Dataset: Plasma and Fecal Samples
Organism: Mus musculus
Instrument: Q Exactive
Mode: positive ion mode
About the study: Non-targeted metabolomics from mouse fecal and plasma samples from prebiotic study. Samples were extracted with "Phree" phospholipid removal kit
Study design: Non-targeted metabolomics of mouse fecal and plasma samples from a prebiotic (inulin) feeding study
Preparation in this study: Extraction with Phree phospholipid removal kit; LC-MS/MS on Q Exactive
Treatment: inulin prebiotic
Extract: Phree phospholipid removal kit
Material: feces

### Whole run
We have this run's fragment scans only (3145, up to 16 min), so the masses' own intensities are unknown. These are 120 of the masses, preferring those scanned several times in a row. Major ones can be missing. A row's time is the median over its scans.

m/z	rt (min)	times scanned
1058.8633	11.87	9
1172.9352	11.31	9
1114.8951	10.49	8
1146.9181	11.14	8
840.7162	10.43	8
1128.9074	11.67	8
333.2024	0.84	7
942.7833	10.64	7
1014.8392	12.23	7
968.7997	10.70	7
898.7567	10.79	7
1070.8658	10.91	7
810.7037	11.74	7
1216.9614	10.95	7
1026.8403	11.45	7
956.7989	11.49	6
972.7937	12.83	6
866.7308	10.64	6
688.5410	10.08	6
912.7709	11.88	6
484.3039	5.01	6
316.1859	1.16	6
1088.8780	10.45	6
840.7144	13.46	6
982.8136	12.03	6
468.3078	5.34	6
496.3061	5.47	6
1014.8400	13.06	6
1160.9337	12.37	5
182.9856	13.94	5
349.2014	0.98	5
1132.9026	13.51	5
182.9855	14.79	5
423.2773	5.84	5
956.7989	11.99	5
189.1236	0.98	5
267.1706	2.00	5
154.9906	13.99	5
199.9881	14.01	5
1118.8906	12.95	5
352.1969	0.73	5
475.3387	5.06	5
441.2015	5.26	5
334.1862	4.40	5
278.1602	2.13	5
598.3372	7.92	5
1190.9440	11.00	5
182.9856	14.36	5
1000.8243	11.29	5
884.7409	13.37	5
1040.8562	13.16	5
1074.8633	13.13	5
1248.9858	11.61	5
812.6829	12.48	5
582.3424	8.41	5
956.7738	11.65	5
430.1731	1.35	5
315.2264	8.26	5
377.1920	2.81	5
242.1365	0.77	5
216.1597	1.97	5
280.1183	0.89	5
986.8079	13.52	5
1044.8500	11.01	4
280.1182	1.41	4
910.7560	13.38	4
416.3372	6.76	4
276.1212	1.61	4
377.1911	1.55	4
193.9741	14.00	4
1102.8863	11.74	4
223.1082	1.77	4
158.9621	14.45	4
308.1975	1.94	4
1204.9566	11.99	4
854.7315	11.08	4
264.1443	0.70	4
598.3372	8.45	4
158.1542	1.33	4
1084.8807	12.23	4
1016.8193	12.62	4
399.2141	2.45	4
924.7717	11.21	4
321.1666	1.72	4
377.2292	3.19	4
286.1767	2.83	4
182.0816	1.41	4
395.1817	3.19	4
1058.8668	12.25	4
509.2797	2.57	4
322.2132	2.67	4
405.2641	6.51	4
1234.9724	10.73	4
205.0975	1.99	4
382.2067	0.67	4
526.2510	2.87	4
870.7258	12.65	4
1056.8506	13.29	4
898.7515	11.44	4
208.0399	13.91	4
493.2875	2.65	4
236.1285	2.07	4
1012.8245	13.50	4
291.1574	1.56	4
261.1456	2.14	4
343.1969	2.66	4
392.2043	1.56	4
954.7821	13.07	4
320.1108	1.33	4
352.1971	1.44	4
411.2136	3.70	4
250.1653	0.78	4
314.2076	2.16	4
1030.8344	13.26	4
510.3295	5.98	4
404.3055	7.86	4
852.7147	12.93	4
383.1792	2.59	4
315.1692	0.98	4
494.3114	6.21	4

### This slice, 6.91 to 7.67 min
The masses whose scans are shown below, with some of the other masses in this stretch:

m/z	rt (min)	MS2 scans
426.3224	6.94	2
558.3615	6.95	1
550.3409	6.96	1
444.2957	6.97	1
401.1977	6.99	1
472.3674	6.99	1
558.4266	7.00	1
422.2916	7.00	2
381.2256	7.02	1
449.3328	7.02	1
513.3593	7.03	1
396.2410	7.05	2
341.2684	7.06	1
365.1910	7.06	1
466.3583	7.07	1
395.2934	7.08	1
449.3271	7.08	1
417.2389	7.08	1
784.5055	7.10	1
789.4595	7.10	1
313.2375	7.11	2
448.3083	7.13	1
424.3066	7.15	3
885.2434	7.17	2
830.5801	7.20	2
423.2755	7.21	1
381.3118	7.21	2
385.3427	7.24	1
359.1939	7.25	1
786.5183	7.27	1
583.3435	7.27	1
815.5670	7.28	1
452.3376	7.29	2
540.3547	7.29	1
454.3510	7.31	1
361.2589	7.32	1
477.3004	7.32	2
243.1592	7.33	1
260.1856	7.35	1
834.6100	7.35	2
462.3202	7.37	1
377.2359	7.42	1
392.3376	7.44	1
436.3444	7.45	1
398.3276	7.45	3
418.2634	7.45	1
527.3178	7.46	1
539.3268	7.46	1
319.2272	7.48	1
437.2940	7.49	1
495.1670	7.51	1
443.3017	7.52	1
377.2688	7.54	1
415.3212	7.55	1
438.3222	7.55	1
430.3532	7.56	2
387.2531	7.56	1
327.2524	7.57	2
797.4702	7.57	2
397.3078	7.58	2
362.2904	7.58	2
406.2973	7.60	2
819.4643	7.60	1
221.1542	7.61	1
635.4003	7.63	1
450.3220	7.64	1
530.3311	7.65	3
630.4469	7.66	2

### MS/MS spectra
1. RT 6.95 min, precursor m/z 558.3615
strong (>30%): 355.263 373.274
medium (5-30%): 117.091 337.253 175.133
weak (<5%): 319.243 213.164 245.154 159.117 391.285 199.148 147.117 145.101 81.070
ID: Ion formula probably C29H52NO9+. Much of the strong signal is not assigned to this ion.

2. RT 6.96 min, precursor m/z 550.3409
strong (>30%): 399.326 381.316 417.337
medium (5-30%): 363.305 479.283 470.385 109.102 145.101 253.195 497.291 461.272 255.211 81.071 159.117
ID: Ion C27H52NO8S+, likely [M+NH4]+ of C27H48O8S; structure open.

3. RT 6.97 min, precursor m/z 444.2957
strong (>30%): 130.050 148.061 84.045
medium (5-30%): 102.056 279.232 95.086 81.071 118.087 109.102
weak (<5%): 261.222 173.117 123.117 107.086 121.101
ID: [M+H]+ of C23H41NO7; a weak lead is 2-(17-carboxyheptadecanoylamino)pentanedioic acid, O=C(O)CCCCCCCCCCCCCCCCC(=O)NC(CCC(=O)O)C(=O)O or something close to it. Likely class: Carboxylic acids and derivatives.
Peaks: m/z 81.071 C6H9+ | m/z 84.045 C4H6NO+ | m/z 95.086 C7H11+ | m/z 102.056 C4H8NO2+ | m/z 109.102 C8H13+ | m/z 118.087 C5H12NO2+ | m/z 130.050 C5H8NO3+ | m/z 148.061 C5H10NO4+ | m/z 279.232 C18H31O2+
Candidates for C23H41NO7 [M+H]+, with the chance of each: 2-(17-carboxyheptadecanoylamino)pentanedioic acid, O=C(O)CCCCCCCCCCCCCCCCC(=O)NC(CCC(=O)O)C(=O)O, p=17% | O=C(O)CCC(NC(=O)CCCCCCCC1OC1CCCCCCCCO)C(=O)O (in silico), p=5% | CCCCCCC(O)CC1OC1CCCCCCCC(=O)NC(CCC(=O)O)C(=O)O (in silico), p=4% | something else, p=74%

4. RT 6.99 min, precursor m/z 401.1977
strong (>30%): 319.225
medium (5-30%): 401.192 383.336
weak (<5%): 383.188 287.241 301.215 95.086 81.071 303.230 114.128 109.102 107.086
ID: Ion C18H34NaO6S+, likely [M+Na]+ of C18H34O6S; structure open. This ion alone may not settle the call.
Peaks: m/z 319.225 C18H32NaO3+ (loss of H2O3S) | m/z 383.188 C18H32NaO5S+ (loss of H2O)

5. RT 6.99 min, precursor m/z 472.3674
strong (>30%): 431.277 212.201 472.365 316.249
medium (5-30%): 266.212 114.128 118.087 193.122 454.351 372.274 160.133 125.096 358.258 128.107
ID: By mass alone: 128.107 C7H14NO+, 125.096 C8H13O+, 118.087 C5H12NO2+, 114.128 C7H16N+. No confident formula. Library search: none.

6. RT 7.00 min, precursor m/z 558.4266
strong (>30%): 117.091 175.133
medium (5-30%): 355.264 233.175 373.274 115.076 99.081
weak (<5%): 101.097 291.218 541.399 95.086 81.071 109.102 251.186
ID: By mass alone: 117.091 C6H13O2+, 115.076 C6H11O2+, 99.081 C6H11O+. No confident formula. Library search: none.

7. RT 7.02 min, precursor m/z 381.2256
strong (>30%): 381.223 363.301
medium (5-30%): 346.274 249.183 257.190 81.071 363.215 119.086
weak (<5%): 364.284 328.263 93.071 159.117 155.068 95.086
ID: Ion formula probably C19H34NaO6+.
Peaks: m/z 81.071 C6H9+ | m/z 93.071 C7H9+ | m/z 95.086 C7H11+ | m/z 119.086 C9H11+ | m/z 155.068 C6H12NaO3+ | m/z 159.117 C12H15+ | m/z 249.183 C14H26NaO2+ | m/z 257.190 C18H25O+ | m/z 363.215 C19H32NaO5+ (loss of H2O) | m/z 381.223 C19H34NaO6+ precursor

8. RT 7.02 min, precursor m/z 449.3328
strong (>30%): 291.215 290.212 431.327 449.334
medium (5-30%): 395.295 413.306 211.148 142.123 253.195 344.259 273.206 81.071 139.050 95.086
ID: By mass alone: 142.123 C8H16NO+, 139.050 C6H7N2O2+, 95.086 C7H11+, 81.071 C6H9+. No confident formula. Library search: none.

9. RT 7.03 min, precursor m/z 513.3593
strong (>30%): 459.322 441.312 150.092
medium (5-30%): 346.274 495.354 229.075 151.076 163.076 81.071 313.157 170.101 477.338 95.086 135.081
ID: By mass alone: 150.092 C9H12NO+, 135.081 C9H11O+, 95.086 C7H11+, 81.071 C6H9+. No confident formula. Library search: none.

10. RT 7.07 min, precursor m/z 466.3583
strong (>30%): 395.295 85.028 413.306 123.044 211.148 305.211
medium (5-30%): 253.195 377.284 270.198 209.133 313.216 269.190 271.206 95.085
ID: By mass alone: 123.044 C7H7O2+, 85.028 C4H5O2+. No confident formula. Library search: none.

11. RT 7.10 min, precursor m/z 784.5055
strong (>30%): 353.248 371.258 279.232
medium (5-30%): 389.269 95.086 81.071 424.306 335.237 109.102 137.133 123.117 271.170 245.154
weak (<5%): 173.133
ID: By mass alone: 137.133 C10H17+, 123.117 C9H15+, 109.102 C8H13+, 95.086 C7H11+, 81.071 C6H9+. No confident formula. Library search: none.

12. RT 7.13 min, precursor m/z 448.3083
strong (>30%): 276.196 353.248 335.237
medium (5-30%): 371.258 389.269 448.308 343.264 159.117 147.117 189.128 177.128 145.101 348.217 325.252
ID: Ion formula probably C26H42NO5+. This scan alone may not settle the call.
Peaks: m/z 145.101 C11H13+ | m/z 147.117 C11H15+ | m/z 159.117 C12H15+ | m/z 177.128 C12H17O+ | m/z 189.128 C13H17O+ | m/z 276.196 C17H26NO2+ | m/z 325.252 C23H33O+ | m/z 335.237 C24H31O+ | m/z 343.264 C23H35O2+ | m/z 348.217 C20H30NO4+ | m/z 353.248 C24H33O2+ | m/z 371.258 C24H35O3+ (loss of C2H7NO2) | m/z 389.269 C24H37O4+ (loss of C2H5NO) | m/z 448.308 C26H42NO5+ precursor

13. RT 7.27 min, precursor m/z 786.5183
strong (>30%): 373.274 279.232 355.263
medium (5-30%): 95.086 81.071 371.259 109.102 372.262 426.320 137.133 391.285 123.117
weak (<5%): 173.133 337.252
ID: By mass alone: 137.133 C10H17+, 123.117 C9H15+, 109.102 C8H13+, 95.086 C7H11+, 81.071 C6H9+. No confident formula. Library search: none.

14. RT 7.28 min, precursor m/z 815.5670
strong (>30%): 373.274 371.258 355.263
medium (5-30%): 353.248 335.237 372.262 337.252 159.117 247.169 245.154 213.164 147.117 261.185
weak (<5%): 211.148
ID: By mass alone: 159.117 C12H15+, 147.117 C11H15+. No confident formula. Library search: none.

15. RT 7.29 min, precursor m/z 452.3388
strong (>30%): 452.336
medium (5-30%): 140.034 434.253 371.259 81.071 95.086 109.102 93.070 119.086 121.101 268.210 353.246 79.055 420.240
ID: By mass alone: 140.034 C6H6NO3+, 121.101 C9H13+, 119.086 C9H11+, 109.102 C8H13+, 95.086 C7H11+, 93.070 C7H9+, 81.071 C6H9+, 79.055 C6H7+. No confident formula. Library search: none.

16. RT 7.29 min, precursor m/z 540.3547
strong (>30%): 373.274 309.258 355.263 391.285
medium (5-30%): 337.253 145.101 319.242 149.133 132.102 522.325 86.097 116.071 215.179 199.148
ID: By mass alone: 149.133 C11H17+, 145.101 C11H13+, 132.102 C6H14NO2+, 116.071 C5H10NO2+, 86.097 C5H12N+. No confident formula. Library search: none.

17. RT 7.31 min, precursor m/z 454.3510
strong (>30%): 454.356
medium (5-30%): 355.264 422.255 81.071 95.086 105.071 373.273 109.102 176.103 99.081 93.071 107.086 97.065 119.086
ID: By mass alone: 119.086 C9H11+, 109.102 C8H13+, 107.086 C8H11+, 105.071 C8H9+, 99.081 C6H11O+, 97.065 C6H9O+, 95.086 C7H11+, 93.071 C7H9+, 81.071 C6H9+. No confident formula. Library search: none.

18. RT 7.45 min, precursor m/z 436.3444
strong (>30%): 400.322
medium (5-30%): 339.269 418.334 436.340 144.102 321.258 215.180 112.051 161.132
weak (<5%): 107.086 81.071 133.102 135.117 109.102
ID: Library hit: CC(CCC(=O)NCCO)C1CCC2C3CCC4CC(O)CCC4(C)C3CC(O)C12C; C26H45NO4; [M+H]+. Alternative with the same formula: Chenodeoxycholyl Ethanolamine (CC(CCC(=O)NCCO)C1CCC2C3C(O)CC4CC(O)CCC4(C)C3CCC12C).
Peaks: m/z 81.071 C6H9+ | m/z 107.086 C8H11+ | m/z 109.102 C8H13+ | m/z 133.102 C10H13+ | m/z 135.117 C10H15+ | m/z 144.102 C7H14NO2+ | m/z 161.132 C12H17+ | m/z 215.180 C16H23+ | m/z 321.258 C24H33+ | m/z 339.269 C24H35O+ | m/z 400.322 C26H42NO2+ (loss of 2 H2O) | m/z 418.334 C26H44NO3+ (loss of H2O) | m/z 436.340 C26H46NO4+ precursor

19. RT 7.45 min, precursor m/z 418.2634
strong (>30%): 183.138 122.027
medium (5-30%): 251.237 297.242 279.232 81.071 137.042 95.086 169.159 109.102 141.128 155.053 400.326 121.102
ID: Ion C21H40NO5S+, likely [M+H]+ of C21H39NO5S; structure open.
Peaks: m/z 81.071 C6H9+ | m/z 95.086 C7H11+ | m/z 109.102 C8H13+ | m/z 121.102 C9H13+ | m/z 122.027 C3H8NO2S+ | m/z 137.042 C8H9S+ | m/z 141.128 C9H17O+ | m/z 155.053 C8H11OS+ | m/z 169.159 C11H21O+ | m/z 183.138 C11H19O2+ | m/z 251.237 C17H31O+ | m/z 279.232 C18H31O2+ | m/z 297.242 C18H33O3+

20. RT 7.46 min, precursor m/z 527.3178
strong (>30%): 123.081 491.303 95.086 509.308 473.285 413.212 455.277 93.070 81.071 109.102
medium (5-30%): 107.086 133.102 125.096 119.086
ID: Neutral losses: H2O to 509.308. By mass alone: 133.102 C10H13+, 125.096 C8H13O+, 123.081 C8H11O+, 119.086 C9H11+, 109.102 C8H13+, 107.086 C8H11+, 95.086 C7H11+, 93.070 C7H9+, 81.071 C6H9+. No confident formula. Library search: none.

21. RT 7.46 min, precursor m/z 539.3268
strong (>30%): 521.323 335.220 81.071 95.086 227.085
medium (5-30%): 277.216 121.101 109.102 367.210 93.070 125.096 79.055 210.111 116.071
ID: By mass alone: 125.096 C8H13O+, 121.101 C9H13+, 116.071 C5H10NO2+, 109.102 C8H13+, 95.086 C7H11+, 93.070 C7H9+, 81.071 C6H9+, 79.055 C6H7+. No confident formula. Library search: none.

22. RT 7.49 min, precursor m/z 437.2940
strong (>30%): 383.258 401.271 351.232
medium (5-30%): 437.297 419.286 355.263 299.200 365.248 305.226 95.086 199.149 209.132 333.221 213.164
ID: By mass alone: 95.086 C7H11+. No confident formula. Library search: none.

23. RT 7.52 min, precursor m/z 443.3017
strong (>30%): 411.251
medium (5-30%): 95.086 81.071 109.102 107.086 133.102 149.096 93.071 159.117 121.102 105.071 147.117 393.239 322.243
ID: By mass alone: 159.117 C12H15+, 149.096 C10H13O+, 147.117 C11H15+, 133.102 C10H13+, 121.102 C9H13+, 109.102 C8H13+, 107.086 C8H11+, 105.071 C8H9+, 95.086 C7H11+, 93.071 C7H9+, 81.071 C6H9+. Ranked ion formulas (unconfirmed): C25H39N4O3+ 0.31. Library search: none.

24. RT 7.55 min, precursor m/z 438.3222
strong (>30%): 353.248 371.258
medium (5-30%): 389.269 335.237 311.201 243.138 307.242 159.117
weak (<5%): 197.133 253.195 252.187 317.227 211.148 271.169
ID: Ion formula probably C25H44NO5+. The call may need more than this one scan.
Peaks: m/z 159.117 C12H15+ | m/z 197.133 C15H17+ | m/z 307.242 C23H31+ | m/z 335.237 C24H31O+ | m/z 353.248 C24H33O2+ | m/z 371.258 C24H35O3+ | m/z 389.269 C24H37O4+

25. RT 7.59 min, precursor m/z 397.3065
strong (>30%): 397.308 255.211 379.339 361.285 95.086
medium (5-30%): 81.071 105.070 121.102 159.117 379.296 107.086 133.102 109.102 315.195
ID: Neutral losses: H2O to 379.296, 2 H2O to 361.285. By mass alone: 159.117 C12H15+, 133.102 C10H13+, 121.102 C9H13+, 109.102 C8H13+, 107.086 C8H11+, 105.070 C8H9+, 95.086 C7H11+, 81.071 C6H9+. No confident formula. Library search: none.

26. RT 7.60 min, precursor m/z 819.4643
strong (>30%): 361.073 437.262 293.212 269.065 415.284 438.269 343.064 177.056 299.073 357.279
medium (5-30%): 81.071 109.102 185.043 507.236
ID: By mass alone: 109.102 C8H13+, 81.071 C6H9+. No confident formula. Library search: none.

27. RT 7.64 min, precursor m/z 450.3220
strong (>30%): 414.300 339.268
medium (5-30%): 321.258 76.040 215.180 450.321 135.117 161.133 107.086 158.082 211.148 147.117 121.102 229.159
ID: [M+H]+ of C26H43NO5: Glycoursodeoxycholic acid, CC(CCC(=O)NCC(=O)O)C1CCC2C3C(O)CC4CC(O)CCC4(C)C3CCC12C, or an isomer much like it. Likely class: Steroids and steroid derivatives.
Peaks: m/z 76.040 C2H6NO2+ | m/z 107.086 C8H11+ | m/z 121.102 C9H13+ | m/z 135.117 C10H15+ | m/z 147.117 C11H15+ | m/z 158.082 C7H12NO3+ | m/z 161.133 C12H17+ | m/z 211.148 C16H19+ | m/z 215.180 C16H23+ | m/z 229.159 C16H21O+ | m/z 321.258 C24H33+ | m/z 339.268 C24H35O+ | m/z 414.300 C26H40NO3+ (loss of 2 H2O) | m/z 450.321 C26H44NO5+ precursor

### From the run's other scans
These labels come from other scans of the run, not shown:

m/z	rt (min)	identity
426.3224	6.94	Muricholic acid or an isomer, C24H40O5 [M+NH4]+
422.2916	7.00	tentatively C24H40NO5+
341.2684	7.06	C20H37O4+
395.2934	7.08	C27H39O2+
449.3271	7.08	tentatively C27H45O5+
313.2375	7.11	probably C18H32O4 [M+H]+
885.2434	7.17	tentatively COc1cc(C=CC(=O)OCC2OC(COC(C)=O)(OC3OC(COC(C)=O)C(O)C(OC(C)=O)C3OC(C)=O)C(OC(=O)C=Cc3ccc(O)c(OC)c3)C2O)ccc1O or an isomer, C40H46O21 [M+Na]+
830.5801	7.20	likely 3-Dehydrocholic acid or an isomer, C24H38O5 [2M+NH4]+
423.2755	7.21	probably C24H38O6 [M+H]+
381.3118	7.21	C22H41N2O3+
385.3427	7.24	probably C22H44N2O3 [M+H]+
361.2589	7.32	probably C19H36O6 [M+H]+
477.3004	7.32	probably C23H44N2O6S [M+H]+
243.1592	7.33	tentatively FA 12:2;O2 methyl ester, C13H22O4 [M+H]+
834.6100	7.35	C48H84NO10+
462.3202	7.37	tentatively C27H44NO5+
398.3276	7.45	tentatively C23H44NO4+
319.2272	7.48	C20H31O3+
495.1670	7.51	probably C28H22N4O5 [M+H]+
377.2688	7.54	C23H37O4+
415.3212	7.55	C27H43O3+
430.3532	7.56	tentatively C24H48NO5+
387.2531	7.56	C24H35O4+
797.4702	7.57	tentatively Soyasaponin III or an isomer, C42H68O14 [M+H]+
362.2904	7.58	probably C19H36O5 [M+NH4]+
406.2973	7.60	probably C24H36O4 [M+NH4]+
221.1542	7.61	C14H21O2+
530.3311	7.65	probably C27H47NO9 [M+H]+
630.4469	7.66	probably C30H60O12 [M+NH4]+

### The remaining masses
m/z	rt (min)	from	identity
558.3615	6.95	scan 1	tentatively C29H52NO9+ (the spectrum may be mixed)
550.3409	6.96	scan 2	probably C27H48O8S [M+NH4]+
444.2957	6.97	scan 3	tentatively 2-(17-carboxyheptadecanoylamino)pentanedioic acid or an isomer, C23H41NO7 [M+H]+
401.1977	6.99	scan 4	probably C18H34O6S [M+Na]+
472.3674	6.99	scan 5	unassigned
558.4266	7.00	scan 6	unassigned
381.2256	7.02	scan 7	tentatively C19H34NaO6+
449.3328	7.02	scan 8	unassigned
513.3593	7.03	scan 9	unassigned
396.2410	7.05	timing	probably [M+NH4]+ of the molecule that gives 401.1977 (C18H34O6S)
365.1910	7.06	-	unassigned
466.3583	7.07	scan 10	unassigned
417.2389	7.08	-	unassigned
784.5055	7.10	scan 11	unassigned
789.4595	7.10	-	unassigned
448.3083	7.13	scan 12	tentatively C26H42NO5+
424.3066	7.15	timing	probably [M+NH4]+ of the molecule that gives 830.5801 (likely 3-Dehydrocholic acid or an isomer)
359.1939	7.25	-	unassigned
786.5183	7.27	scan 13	unassigned
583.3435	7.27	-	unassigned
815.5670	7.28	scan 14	unassigned
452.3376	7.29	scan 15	unassigned
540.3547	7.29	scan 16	unassigned
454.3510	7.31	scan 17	unassigned
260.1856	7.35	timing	probably [M+NH4]+ of the molecule that gives 243.1592 (tentatively FA 12:2;O2 methyl ester)
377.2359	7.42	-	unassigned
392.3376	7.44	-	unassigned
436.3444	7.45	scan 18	putatively CC(CCC(=O)NCCO)C1CCC2C3CCC4CC(O)CCC4(C)C3CC(O)C12C or an isomer, C26H45NO4 [M+H]+
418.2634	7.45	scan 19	probably C21H39NO5S [M+H]+
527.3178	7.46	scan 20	unassigned
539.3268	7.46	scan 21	unassigned
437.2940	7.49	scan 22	unassigned
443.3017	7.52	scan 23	unassigned
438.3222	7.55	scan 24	tentatively C25H44NO5+
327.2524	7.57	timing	probably [M+H-H2O]+ of the molecule that gives 362.2904 (C19H36O5)
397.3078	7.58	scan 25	unassigned
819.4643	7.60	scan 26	unassigned
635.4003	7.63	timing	probably [M+Na]+ of the molecule that gives 630.4469 (C30H60O12)
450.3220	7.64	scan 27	Glycoursodeoxycholic acid or an isomer, C26H43NO5 [M+H]+

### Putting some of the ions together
- At 6.99 min, 2 masses probably come from one molecule, C18H34O6S: 401.1977 [M+Na]+ and 396.2410 [M+NH4]+.
- At 7.20 min, 2 masses probably come from one molecule, likely 3-Dehydrocholic acid or an isomer (C24H38O5): 830.5801 [2M+NH4]+ and 424.3066 [M+NH4]+.
- At 7.33 min, 2 masses probably come from one molecule, tentatively FA 12:2;O2 methyl ester (C13H22O4): 243.1592 [M+H]+ and 260.1856 [M+NH4]+.
- At 7.58 min, 2 masses probably come from one molecule, C19H36O5: 362.2904 [M+NH4]+ and 327.2524 [M+H-H2O]+.
- At 7.66 min, 2 masses probably come from one molecule, C30H60O12: 630.4469 [M+NH4]+ and 635.4003 [M+Na]+.